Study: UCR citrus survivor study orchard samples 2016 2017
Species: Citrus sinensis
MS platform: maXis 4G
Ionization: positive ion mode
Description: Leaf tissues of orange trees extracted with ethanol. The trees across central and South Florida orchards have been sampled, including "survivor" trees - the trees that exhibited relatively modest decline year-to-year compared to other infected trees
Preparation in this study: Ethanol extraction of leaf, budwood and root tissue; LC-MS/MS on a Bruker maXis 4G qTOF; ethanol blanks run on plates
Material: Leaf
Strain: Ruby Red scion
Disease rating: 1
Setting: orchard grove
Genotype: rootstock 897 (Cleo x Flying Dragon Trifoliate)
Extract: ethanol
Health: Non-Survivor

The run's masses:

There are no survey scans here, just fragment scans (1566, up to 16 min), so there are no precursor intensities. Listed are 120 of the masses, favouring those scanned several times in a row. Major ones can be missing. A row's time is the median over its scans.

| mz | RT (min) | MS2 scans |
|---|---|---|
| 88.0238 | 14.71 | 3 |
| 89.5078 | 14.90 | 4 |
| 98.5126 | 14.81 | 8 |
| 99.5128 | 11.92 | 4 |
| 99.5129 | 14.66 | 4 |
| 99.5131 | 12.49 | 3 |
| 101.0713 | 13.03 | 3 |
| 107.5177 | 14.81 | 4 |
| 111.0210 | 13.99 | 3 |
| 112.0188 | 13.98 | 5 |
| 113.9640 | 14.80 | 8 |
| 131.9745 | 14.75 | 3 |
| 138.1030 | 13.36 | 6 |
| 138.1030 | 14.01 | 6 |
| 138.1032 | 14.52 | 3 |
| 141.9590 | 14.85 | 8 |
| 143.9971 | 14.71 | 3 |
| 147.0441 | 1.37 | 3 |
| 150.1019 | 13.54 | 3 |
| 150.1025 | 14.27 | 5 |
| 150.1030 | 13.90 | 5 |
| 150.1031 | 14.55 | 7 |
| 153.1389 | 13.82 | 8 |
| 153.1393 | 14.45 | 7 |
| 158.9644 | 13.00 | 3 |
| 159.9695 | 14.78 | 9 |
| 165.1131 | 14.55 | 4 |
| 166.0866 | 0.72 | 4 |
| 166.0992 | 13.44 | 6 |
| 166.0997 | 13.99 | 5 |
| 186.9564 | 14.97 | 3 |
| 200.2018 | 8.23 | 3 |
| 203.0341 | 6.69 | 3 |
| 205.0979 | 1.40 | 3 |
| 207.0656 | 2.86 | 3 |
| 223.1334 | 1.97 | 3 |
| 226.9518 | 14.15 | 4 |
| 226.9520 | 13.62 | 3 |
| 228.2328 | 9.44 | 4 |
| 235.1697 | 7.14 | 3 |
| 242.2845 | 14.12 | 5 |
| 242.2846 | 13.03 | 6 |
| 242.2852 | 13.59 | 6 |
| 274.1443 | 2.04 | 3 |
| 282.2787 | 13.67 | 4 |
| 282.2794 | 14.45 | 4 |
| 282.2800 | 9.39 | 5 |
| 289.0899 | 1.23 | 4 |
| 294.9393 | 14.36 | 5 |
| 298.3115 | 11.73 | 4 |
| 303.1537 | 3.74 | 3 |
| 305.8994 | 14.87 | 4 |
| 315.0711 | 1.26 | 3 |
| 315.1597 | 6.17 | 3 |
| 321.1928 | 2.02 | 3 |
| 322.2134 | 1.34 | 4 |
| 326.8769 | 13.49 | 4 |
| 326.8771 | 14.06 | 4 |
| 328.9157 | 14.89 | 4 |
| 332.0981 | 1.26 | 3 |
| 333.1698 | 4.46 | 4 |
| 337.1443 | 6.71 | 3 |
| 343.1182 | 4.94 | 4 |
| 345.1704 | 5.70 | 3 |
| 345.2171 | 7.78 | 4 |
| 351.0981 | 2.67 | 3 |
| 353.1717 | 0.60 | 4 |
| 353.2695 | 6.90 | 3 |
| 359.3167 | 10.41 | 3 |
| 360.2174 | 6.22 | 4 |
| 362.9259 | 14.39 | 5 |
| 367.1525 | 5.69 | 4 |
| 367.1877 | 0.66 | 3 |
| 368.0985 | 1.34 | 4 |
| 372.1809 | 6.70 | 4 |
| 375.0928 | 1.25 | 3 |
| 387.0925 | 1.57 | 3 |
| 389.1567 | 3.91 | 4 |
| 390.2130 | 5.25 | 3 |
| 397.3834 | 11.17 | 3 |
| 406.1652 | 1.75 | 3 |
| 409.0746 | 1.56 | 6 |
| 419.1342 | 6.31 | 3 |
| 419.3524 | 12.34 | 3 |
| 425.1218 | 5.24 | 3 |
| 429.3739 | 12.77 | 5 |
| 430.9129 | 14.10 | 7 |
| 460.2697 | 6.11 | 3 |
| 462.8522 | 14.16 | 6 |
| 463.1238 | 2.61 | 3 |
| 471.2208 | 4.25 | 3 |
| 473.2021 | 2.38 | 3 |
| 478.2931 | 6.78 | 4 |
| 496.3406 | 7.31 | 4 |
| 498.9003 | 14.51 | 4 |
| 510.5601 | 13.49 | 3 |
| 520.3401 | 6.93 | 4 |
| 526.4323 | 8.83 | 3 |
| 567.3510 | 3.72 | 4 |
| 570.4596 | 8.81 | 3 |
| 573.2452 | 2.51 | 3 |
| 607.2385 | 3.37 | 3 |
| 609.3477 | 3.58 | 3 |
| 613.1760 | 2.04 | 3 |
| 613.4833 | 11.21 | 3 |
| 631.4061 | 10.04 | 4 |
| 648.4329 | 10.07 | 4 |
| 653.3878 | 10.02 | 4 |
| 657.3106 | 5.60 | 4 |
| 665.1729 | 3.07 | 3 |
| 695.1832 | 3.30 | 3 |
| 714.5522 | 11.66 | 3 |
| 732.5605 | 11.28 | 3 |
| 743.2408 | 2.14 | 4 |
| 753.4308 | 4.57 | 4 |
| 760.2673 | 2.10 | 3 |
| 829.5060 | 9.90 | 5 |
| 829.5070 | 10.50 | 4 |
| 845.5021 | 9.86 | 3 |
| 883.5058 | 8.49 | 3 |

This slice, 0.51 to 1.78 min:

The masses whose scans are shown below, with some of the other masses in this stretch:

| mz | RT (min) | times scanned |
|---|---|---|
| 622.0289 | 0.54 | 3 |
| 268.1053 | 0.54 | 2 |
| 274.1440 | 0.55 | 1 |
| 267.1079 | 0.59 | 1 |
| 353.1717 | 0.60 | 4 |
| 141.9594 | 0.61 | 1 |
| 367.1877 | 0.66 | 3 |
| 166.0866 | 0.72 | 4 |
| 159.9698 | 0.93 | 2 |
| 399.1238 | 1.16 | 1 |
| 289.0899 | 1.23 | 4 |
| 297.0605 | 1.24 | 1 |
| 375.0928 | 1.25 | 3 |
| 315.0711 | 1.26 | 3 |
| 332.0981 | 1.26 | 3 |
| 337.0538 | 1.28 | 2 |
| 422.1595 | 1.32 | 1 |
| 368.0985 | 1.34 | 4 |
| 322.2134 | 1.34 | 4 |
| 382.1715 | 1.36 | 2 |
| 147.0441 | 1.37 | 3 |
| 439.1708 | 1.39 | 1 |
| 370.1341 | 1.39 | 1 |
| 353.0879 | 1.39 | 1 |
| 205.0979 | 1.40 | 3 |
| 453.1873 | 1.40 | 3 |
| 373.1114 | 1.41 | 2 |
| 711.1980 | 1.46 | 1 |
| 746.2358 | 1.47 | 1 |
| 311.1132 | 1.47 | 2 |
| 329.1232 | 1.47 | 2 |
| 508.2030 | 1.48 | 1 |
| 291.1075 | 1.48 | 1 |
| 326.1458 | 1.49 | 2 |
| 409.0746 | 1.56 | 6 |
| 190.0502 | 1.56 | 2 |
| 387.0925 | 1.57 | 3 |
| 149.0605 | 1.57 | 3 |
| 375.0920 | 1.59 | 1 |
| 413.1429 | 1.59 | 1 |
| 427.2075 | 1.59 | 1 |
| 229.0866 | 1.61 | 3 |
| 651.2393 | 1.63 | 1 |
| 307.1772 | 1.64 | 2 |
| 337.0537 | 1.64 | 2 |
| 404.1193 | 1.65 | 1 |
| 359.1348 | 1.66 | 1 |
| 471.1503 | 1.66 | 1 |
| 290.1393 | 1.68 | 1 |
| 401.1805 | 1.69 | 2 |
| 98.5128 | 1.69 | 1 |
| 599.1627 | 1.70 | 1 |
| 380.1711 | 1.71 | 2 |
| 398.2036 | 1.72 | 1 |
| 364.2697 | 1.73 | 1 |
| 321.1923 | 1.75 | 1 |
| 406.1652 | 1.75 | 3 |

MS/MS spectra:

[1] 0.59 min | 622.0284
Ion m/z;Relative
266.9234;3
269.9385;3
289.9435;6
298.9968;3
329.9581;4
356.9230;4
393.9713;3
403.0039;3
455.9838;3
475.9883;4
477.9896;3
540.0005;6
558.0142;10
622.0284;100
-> Losses from the precursor: CH2O2 + H2O to 558.0142. No formula scored well. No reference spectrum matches.

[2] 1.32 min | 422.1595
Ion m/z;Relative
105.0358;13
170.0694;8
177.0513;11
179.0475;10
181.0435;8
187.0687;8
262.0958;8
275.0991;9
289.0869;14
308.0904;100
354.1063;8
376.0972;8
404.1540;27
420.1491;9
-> Ion formula probably C16H28N3O8S+. This scan alone may not settle the call. Estimated probability 0.72.
Assigned peaks:
- 289.0869 C11H17N2O5S+ (loss of C5H11NO3)
- 181.0435 C8H9N2OS+
- 177.0513 C5H9N2O5+

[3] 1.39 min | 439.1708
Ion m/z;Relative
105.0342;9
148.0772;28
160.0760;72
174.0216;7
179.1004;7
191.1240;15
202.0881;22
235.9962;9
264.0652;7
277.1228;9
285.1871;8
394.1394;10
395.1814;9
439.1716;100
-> C20H27N2O9+; most likely C20H26N2O9 as [M+H]+. No structure assigned. This scan alone may not settle the call. Estimated probability 0.88.
Assigned peaks:
- 439.1716 precursor
- 395.1814 C19H27N2O7+ (loss of CO2)
- 394.1394 C18H22N2O8+•
- 285.1871 C19H25O2+ (loss of CH2N2O7)
- 277.1228 C19H17O2+
- 202.0881 C12H12NO2+
- 160.0760 C10H10NO+
- 148.0772 C9H10NO+
- 105.0342 C7H5O+
Candidates for C20H26N2O9 [M+H]+, with the chance of each:
- CNCCc1c[nH]c2ccc(OC3OC(COC(=O)CC(=O)O)C(O)C(O)C3O)cc12 (in silico): 0.14
- not listed: 0.86

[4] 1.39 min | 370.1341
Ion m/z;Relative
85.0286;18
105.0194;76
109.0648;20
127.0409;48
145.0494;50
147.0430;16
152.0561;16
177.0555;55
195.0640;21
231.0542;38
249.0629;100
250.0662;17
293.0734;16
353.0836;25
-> Composition C13H24NO11+; not identified further. This scan alone may not settle the call. Estimated probability 0.95.
Assigned peaks:
- 293.0734 C10H15NO9+•
- 249.0629 C9H13O8+ (loss of C4H11NO3)
- 177.0555 C10H9O3+
- 152.0561 C4H10NO5+
- 145.0494 C6H9O4+
- 109.0648 C7H9O+
- 105.0194 C3H5O4+
- 85.0286 C4H5O2+

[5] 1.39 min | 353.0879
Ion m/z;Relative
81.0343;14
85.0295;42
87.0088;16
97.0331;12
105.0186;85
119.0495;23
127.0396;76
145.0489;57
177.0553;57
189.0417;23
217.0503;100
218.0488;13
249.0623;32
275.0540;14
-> Ion formula probably C16H17O9+. Estimated probability 0.74.
Assigned peaks:
- 249.0623 C9H13O8+ (loss of C7H4O)
- 217.0503 C12H9O4+ (loss of C4H8O5)
- 177.0553 C10H9O3+ (loss of C6H8O6)
- 127.0396 C6H7O3+
- 119.0495 C8H7O+
- 105.0186 C3H5O4+
- 87.0088 C3H3O3+
- 85.0295 C4H5O2+
- 81.0343 C5H5O+

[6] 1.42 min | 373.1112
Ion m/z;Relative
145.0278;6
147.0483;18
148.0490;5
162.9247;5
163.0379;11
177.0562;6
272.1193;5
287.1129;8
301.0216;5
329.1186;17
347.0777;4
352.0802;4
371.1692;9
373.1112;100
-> Ion formula probably C14H22NaO10+. This scan alone may not settle the call.

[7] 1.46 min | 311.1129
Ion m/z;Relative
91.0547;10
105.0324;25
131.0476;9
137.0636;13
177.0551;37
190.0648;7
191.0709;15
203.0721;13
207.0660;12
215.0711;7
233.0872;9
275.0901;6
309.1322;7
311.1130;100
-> Composition C15H19O7+; not identified further.

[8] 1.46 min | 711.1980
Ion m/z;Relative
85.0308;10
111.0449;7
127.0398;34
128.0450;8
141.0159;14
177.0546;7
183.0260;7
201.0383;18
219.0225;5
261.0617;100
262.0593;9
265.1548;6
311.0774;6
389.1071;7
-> By mass alone: 127.0398 C6H7O3+, 111.0449 C6H7O2+. No formula scored well. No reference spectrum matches.

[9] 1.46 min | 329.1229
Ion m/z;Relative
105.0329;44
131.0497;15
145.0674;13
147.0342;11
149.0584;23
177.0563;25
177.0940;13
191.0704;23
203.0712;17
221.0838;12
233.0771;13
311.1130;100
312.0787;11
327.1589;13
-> Composition C15H21O8+; not identified further. Estimated probability 0.91.
Assigned peaks:
- 311.1130 C15H19O7+ (loss of H2O)
- 203.0712 C12H11O3+
- 191.0704 C11H11O3+ (loss of C4H10O5)
- 177.0563 C10H9O3+ (loss of C5H12O5)
- 131.0497 C9H7O+ (loss of C6H14O7)
- 105.0329 C7H5O+

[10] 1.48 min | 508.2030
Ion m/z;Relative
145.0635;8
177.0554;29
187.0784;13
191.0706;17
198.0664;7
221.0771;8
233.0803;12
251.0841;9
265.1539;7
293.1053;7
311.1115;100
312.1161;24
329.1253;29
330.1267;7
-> Ion formula probably C21H34NO13+. This scan alone may not settle the call.

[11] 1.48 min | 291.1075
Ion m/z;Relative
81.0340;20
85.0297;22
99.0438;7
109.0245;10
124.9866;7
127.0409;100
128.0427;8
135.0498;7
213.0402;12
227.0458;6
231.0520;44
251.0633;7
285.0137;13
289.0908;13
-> Composition C12H19O8+; not identified further. This scan alone may not settle the call. Much of the strong signal is not assigned to this ion.

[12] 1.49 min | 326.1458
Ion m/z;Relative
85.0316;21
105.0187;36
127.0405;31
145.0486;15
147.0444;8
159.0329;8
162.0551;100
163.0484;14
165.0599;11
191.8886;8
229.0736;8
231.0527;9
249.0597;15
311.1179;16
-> Composition C12H24NO9+; not identified further. This scan alone may not settle the call. Estimated probability 0.97.
Assigned peaks:
- 162.0551 C9H8NO2+
- 147.0444 C9H7O2+
- 105.0187 C3H5O4+

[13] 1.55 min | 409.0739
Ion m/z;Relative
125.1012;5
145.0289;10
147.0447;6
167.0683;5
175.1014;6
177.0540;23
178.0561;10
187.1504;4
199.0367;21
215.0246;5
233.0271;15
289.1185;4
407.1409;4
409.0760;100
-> Composition C16H18NaO11+; not identified further. This scan alone may not settle the call.

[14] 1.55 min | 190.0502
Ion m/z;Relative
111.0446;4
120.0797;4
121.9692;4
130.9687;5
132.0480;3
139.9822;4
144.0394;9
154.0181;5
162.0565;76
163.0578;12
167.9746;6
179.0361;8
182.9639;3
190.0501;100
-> Tentatively Kynurenic acid, O=C(O)c1cc(=O)c2ccccc2[nH]1 (C10H7NO3, [M+H]+). This scan alone may not settle the call. Estimated probability 0.67.
Assigned peaks:
- 190.0501 precursor
- 162.0565 C9H8NO2+ (loss of CO)
Candidates for C10H7NO3 [M+H]+, with the chance of each:
- Kynurenic acid, O=C(O)c1cc(=O)c2ccccc2[nH]1: 0.67
- 8-hydroxy-2-quinolinecarboxylic acid, O=C(O)c1ccc2cccc(O)c2n1: 0.04
- not listed: 0.29

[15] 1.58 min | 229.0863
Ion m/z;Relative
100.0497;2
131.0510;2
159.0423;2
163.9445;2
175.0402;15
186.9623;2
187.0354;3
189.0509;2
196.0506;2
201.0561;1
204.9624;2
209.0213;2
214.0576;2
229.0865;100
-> Composition C14H13O3+; not identified further.

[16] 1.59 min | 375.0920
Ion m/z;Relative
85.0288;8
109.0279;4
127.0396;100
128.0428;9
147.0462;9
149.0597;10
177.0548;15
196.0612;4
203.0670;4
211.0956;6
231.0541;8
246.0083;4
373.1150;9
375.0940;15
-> C15H19O11+; most likely C15H18O11 as [M+H]+. No structure assigned. Estimated probability 0.75.
Assigned peaks:
- 375.0940 precursor
- 177.0548 C10H9O3+ (loss of C5H10O8)
- 149.0597 C9H9O2+
- 127.0396 C6H7O3+
- 109.0279 C6H5O2+
- 85.0288 C4H5O2+
Candidates for C15H18O11 [M+H]+, with the chance of each:
- Cc1occc(=O)c1OC1OC(COC(=O)CC(=O)O)C(O)C(O)C1O (in silico): 0.15
- not listed: 0.85

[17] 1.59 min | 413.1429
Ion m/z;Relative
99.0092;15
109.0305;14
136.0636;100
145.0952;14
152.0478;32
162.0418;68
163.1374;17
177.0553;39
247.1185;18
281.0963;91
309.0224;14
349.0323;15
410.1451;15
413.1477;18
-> Likely N6-Threonylcarbamoyladenosine, CC(O)C(NC(=O)Nc1ncnc2c1ncn2C1OC(CO)C(O)C1O)C(=O)O or a close isomer (C15H20N6O8, [M+H]+). Estimated probability 0.75. Class: Purine nucleosides.
Assigned peaks:
- 413.1477 precursor
- 309.0224 C11H7N3O8+•
- 177.0553 C10H9O3+
- 162.0418 C6H4N5O+
- 152.0478 C8H8O3+•
- 136.0636 C7H8N2O+•
Candidates for C15H20N6O8 [M+H]+, with the chance of each:
- N6-Threonylcarbamoyladenosine, CC(O)C(NC(=O)Nc1ncnc2c1ncn2C1OC(CO)C(O)C1O)C(=O)O: 0.43
- CC(O)C(NC(=O)Nc1ncnc2c1ncn2C1(CO)OCC(O)C1O)C(=O)O: 0.07
- CC(O)C(NC(=O)Nc1ncnc2c1ncn2C1(O)COC(CO)C1O)C(=O)O: 0.04
- not listed: 0.46

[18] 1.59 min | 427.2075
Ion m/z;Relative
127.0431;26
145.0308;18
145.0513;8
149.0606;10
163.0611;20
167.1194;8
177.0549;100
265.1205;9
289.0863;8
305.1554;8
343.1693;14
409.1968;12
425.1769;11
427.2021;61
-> Losses from the precursor: H2O to 409.1968. By mass alone: 167.1194 C9H15N2O+. No formula scored well. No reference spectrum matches.

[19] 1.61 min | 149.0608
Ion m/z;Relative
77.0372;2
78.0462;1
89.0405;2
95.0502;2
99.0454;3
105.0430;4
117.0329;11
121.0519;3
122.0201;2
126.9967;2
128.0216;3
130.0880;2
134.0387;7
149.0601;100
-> Ion formula probably C9H9O2+. This scan alone may not settle the call.

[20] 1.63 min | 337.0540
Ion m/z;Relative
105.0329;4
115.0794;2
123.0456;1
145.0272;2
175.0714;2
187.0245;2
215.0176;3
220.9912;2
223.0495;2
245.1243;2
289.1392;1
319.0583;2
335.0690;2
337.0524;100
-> Composition C13H14NaO9+; not identified further. This ion alone may not settle the call.

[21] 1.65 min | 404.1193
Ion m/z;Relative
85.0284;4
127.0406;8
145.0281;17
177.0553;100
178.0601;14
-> [M+NH4]+ of C16H18O11, probably O-Feruloylgalactaric acid, COc1cc(C=CC(=O)OC(C(=O)O)C(O)C(O)C(O)C(=O)O)ccc1O. Estimated probability 0.78.
Assigned peaks:
- 177.0553 C10H9O3+ feruloyl acylium
- 145.0281 C9H5O2+
- 85.0284 C4H5O2+
Candidates for C16H18O11 [M+NH4]+, with the chance of each:
- O-Feruloylgalactaric acid, COc1cc(C=CC(=O)OC(C(=O)O)C(O)C(O)C(O)C(=O)O)ccc1O: 0.78
- not listed: 0.22

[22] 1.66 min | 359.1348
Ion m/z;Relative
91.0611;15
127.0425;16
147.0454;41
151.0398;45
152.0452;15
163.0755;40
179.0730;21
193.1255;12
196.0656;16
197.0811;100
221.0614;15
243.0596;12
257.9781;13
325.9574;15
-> C16H23O9+; most likely C16H22O9 as [M+H]+. No structure assigned.

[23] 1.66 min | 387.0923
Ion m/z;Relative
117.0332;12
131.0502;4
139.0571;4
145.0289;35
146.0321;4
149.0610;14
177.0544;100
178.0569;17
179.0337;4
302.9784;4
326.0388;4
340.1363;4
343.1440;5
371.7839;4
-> C16H19O11+; most likely C16H18O11 as [M+H]+. No structure assigned. Estimated probability 0.93.
Assigned peaks:
- 177.0544 C10H9O3+
- 149.0610 C9H9O2+
- 145.0289 C9H5O2+
- 117.0332 C8H5O+

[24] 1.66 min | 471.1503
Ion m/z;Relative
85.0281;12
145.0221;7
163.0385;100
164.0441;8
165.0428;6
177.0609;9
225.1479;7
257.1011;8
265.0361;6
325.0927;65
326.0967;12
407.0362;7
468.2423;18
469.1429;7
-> C21H27O12+; most likely C21H26O12 as [M+H]+. No structure assigned. Estimated probability 0.77.
Assigned peaks:
- 325.0927 C15H17O8+ (loss of C6H10O4)
- 265.0361 C12H9O7+
- 225.1479 C13H21O3+
- 163.0385 C9H7O3+
- 85.0281 C4H5O2+
Candidates for C21H26O12 [M+H]+, with the chance of each:
- CC1OC(OCC2OC(Oc3ccc4ccc(=O)oc4c3)C(O)C(O)C2O)C(O)C(O)C1O: 0.38
- CC1OC(OC2C(Oc3ccc4ccc(=O)oc4c3)OC(CO)C(O)C2O)C(O)C(O)C1O: 0.09
- not listed: 0.53

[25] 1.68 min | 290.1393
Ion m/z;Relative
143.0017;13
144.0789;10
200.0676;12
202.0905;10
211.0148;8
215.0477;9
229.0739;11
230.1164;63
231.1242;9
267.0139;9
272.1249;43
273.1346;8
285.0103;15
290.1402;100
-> C16H20NO4+; most likely C16H19NO4 as [M+H]+. No structure assigned.

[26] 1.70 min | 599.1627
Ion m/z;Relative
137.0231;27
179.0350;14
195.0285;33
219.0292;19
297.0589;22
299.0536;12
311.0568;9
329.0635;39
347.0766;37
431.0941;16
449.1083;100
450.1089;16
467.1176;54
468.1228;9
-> C26H31O16+; most likely C26H30O16 as [M+H]+. No structure assigned. Estimated probability 0.97.
Assigned peaks:
- 467.1176 C21H23O12+ (loss of C5H8O4)
- 449.1083 C21H21O11+ (loss of C5H10O5)
- 347.0766 C17H15O8+
- 311.0568 C17H11O6+
- 219.0292 C11H7O5+
- 195.0285 C9H7O5+
- 179.0350 C9H7O4+
- 137.0231 C7H5O3+

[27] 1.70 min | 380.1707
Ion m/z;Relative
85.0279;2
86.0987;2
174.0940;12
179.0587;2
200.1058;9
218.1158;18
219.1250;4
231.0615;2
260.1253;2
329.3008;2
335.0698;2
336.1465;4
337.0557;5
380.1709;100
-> Ion formula probably C19H26NO7+. Estimated probability 0.60.
Assigned peaks:
- 380.1709 precursor
- 336.1465 C17H22NO6+ (loss of C2H4O)
- 219.1250 C10H19O5+ (loss of C9H7NO2)
- 179.0587 C9H9NO3+•
- 85.0279 C4H5O2+
Candidates for C19H25NO7 [M+H]+, with the chance of each:
- Bruceolline M, CC(C)(O)C(=O)Cc1cn(C2OC(CO)C(O)C(O)C2O)c2ccccc12: 0.20
- Cc1cncc(C(=O)C(CCCCC(=O)O)(C(=O)O)C(=O)COC(C)C)c1: 0.03
- not listed: 0.77

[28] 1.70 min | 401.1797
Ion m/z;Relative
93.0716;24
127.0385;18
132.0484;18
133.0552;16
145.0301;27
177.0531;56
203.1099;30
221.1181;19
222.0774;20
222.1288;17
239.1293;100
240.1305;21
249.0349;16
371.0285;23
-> Ion formula probably C19H29O9+. This scan alone may not settle the call. Much of the strong signal is not assigned to this ion.

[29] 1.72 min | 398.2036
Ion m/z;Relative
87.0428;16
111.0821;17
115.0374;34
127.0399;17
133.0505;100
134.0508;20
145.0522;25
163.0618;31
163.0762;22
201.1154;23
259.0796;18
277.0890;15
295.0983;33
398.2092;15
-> Ion formula probably C16H32NO10+. Estimated probability 0.58.
Assigned peaks:
- 201.1154 C13H15NO+•
- 163.0762 C10H11O2+
- 163.0618 C6H11O5+
- 133.0505 C5H9O4+
- 127.0399 C6H7O3+

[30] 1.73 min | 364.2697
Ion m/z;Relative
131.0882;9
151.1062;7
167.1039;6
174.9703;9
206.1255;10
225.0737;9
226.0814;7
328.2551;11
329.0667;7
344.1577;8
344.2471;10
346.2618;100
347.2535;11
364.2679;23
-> C18H38NO6+; most likely C18H37NO6 as [M+H]+. No structure assigned. This scan alone may not settle the call. Estimated probability 0.92.
Assigned peaks:
- 364.2679 precursor
- 346.2618 C18H36NO5+ (loss of H2O)
Candidates for C18H37NO6 [M+H]+, with the chance of each:
- OCCCC(O)CCCCCCCCC(O)C1NC(CO)C(O)C1O: 0.10
- OCCCC(O)C(O)CCCCCCCCC1NC(CO)C(O)C1O: 0.04
- OCCCCC(O)CCCCCCCC(O)C1NC(CO)C(O)C1O (in silico): 0.04
- not listed: 0.82

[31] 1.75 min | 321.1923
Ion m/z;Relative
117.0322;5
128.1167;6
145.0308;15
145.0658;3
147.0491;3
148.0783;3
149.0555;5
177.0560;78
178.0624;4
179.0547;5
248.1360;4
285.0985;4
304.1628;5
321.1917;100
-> Ion formula probably C16H25N4O3+. This scan alone may not settle the call. Estimated probability 0.73.
Assigned peaks:
- 321.1917 precursor
- 178.0624 C8H8N3O2+ (loss of C8H17NO)
- 177.0560 C10H9O3+ (loss of C6H16N4)

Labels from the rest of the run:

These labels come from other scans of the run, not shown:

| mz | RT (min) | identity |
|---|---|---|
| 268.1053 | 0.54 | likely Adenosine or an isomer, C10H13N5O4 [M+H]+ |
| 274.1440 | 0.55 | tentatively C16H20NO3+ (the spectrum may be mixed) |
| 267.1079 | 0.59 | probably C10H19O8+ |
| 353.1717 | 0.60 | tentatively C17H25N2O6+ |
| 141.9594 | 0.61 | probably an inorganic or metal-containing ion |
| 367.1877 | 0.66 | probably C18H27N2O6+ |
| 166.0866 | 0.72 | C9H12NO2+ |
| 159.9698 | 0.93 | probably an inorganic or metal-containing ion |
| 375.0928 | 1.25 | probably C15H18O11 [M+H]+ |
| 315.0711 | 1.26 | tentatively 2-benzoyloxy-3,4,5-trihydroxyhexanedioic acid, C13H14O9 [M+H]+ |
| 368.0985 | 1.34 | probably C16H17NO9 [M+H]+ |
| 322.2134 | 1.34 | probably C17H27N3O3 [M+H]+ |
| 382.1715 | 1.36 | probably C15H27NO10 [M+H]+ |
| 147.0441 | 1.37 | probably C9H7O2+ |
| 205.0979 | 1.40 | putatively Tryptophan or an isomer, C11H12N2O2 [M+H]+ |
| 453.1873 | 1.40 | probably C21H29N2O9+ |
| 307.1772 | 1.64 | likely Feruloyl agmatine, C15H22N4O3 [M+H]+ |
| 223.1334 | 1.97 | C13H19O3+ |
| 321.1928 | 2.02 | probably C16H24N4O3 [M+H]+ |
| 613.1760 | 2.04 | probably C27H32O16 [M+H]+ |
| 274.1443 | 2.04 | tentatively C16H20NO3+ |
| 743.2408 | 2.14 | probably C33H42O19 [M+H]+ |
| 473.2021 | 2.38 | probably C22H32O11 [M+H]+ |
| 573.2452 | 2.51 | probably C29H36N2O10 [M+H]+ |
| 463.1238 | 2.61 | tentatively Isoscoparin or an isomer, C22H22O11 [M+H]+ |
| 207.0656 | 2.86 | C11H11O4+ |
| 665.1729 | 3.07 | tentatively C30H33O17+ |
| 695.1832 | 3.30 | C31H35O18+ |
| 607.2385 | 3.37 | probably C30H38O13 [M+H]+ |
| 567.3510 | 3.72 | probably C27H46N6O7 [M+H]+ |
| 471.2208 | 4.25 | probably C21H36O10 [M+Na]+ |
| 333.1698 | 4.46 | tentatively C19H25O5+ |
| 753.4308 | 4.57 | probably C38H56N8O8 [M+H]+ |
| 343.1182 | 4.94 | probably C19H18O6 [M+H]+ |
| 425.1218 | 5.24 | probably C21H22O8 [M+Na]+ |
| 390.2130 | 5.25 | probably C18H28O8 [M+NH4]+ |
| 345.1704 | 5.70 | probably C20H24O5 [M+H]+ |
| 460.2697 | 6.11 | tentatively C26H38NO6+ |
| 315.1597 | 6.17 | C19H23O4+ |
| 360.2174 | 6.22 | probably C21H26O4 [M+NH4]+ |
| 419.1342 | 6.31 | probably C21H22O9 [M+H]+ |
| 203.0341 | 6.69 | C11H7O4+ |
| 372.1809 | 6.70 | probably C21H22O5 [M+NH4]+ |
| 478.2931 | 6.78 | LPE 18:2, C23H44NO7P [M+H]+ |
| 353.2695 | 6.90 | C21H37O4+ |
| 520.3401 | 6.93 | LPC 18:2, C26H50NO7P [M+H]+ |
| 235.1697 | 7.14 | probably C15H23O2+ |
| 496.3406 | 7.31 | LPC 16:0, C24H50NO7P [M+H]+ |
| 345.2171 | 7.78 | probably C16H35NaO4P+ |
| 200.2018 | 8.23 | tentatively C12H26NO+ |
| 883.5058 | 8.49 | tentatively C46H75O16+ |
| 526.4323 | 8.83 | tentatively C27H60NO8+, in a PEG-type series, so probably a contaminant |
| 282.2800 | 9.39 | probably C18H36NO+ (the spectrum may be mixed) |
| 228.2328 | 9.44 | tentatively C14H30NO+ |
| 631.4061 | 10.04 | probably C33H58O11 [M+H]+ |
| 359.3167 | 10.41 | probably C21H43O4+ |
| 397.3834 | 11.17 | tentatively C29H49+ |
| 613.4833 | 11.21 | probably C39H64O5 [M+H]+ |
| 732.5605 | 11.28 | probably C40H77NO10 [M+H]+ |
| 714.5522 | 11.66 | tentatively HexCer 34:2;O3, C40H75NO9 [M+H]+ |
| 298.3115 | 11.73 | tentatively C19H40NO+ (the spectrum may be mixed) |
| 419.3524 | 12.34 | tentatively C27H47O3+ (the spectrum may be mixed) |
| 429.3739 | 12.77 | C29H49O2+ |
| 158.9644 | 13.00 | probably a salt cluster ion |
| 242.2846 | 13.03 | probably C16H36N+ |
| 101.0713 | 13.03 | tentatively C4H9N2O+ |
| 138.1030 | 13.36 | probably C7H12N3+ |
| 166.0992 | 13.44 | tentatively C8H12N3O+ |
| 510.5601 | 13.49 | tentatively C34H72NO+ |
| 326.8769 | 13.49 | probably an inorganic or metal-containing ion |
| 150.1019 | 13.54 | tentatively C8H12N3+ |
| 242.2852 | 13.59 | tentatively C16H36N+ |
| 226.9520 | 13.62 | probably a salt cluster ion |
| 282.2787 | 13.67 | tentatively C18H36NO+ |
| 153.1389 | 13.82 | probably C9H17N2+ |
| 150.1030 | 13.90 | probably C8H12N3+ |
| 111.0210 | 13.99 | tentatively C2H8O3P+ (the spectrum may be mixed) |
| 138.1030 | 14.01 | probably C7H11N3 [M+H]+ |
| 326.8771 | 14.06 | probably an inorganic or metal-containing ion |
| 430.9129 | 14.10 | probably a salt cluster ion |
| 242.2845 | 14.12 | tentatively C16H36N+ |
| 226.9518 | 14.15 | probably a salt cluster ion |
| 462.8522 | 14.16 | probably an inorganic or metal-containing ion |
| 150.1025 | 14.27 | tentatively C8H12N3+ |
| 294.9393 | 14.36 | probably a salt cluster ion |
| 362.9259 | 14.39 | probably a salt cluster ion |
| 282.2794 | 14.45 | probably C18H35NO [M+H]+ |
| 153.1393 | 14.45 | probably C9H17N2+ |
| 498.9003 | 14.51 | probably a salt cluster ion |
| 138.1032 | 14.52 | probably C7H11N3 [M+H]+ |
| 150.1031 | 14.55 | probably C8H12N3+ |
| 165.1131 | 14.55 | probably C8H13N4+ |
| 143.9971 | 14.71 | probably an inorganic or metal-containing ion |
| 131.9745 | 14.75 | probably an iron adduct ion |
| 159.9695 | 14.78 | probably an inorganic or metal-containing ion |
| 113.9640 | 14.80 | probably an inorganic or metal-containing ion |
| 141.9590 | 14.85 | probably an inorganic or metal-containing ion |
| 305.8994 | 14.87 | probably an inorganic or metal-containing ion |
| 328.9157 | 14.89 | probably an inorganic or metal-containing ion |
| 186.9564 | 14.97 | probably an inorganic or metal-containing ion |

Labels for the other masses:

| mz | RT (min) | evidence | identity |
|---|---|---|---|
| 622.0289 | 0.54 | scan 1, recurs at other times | unknown (perhaps background, or a peak's tail) |
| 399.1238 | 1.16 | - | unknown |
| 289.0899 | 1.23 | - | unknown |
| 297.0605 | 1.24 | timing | probably [M+H-H2O]+ of the molecule that gives 315.0711 (C13H14O9) |
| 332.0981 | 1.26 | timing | probably [M+NH4]+ of the molecule that gives 315.0711 (C13H14O9) |
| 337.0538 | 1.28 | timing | probably [M+Na]+ of the molecule that gives 315.0711 (C13H14O9) |
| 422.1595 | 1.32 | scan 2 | tentatively C16H28N3O8S+ |
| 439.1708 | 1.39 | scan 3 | probably C20H26N2O9 [M+H]+ |
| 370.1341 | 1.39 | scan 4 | probably C13H24NO11+ |
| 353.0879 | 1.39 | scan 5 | tentatively C16H17O9+ |
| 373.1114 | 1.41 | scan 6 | tentatively C14H22NaO10+ |
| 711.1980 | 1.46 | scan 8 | unknown |
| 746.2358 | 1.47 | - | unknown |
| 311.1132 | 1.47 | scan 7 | probably C15H19O7+ |
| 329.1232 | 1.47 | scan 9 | C15H21O8+ |
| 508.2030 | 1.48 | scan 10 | tentatively C21H34NO13+ |
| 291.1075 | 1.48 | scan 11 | probably C12H19O8+ (the spectrum may be mixed) |
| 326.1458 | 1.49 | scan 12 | probably C12H24NO9+ |
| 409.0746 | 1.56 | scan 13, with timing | probably [M+Na]+ of the molecule that gives 387.0925 (C16H18O11) |
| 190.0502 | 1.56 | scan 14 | tentatively Kynurenic acid, C10H7NO3 [M+H]+ |
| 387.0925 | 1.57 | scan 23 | probably C16H18O11 [M+H]+ |
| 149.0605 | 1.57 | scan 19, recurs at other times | tentatively C9H9O2+ (perhaps background, or a peak's tail) |
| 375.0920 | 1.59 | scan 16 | probably C15H18O11 [M+H]+ |
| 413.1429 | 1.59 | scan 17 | likely N6-Threonylcarbamoyladenosine or an isomer, C15H20N6O8 [M+H]+ |
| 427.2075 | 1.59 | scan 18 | unknown |
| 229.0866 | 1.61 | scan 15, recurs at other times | probably C14H13O3+ (perhaps background, or a peak's tail) |
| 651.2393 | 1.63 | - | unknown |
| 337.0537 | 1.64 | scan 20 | probably C13H14NaO9+ |
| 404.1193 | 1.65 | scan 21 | likely O-Feruloylgalactaric acid, C16H18O11 [M+NH4]+ |
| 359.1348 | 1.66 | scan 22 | probably C16H22O9 [M+H]+ |
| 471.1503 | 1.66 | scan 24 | probably C21H26O12 [M+H]+ |
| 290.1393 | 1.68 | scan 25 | probably C16H19NO4 [M+H]+ |
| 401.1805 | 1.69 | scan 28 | tentatively C19H29O9+ (the spectrum may be mixed) |
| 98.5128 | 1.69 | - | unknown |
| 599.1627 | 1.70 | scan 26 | probably C26H30O16 [M+H]+ |
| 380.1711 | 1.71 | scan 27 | tentatively C19H26NO7+ |
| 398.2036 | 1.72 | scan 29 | tentatively C16H32NO10+ |
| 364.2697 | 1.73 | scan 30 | probably C18H37NO6 [M+H]+ |
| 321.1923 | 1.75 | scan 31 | tentatively C16H25N4O3+ |
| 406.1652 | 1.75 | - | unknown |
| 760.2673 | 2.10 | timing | probably [M+NH4]+ of the molecule that gives 743.2408 (C33H42O19) |
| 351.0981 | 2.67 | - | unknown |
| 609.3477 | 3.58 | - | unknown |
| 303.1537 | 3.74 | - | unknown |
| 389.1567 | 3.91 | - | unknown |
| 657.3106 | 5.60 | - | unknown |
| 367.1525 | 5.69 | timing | probably [M+Na]+ of the molecule that gives 345.1704 (C20H24O5) |
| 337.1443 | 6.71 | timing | probably [M+H-H2O]+ of the molecule that gives 372.1809 (C21H22O5) |
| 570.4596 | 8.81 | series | likely a PEG-type polymer or detergent, one of a series with steps of C2H4O |
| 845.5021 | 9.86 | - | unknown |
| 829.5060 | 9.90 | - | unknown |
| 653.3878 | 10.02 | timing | probably [M+Na]+ of the molecule that gives 631.4061 (C33H58O11) |
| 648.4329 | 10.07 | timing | probably [M+NH4]+ of the molecule that gives 631.4061 (C33H58O11) |
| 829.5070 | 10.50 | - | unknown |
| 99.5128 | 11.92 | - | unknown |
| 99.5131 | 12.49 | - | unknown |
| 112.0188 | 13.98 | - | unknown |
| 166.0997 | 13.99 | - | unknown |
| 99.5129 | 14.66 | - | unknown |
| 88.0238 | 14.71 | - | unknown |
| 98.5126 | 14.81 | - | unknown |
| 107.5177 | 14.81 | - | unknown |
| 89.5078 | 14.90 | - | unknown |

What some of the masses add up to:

- At 1.26 min, 4 masses probably come from one molecule, tentatively 2-benzoyloxy-3,4,5-trihydroxyhexanedioic acid (C13H14O9): 315.0711 [M+H]+, 337.0538 [M+Na]+, 332.0981 [M+NH4]+ and 297.0605 [M+H-H2O]+.
- At 1.57 min, 2 masses probably come from one molecule, C16H18O11: 387.0925 [M+H]+ and 409.0746 [M+Na]+.
- At 2.14 min, 2 masses probably come from one molecule, C33H42O19: 743.2408 [M+H]+ and 760.2673 [M+NH4]+.
- At 5.70 min, 2 masses probably come from one molecule, C20H24O5: 345.1704 [M+H]+ and 367.1525 [M+Na]+.
- At 6.70 min, 2 masses probably come from one molecule, C21H22O5: 372.1809 [M+NH4]+ and 337.1443 [M+H-H2O]+.
- At 10.04 min, 3 masses probably come from one molecule, C33H58O11: 631.4061 [M+H]+, 653.3878 [M+Na]+ and 648.4329 [M+NH4]+.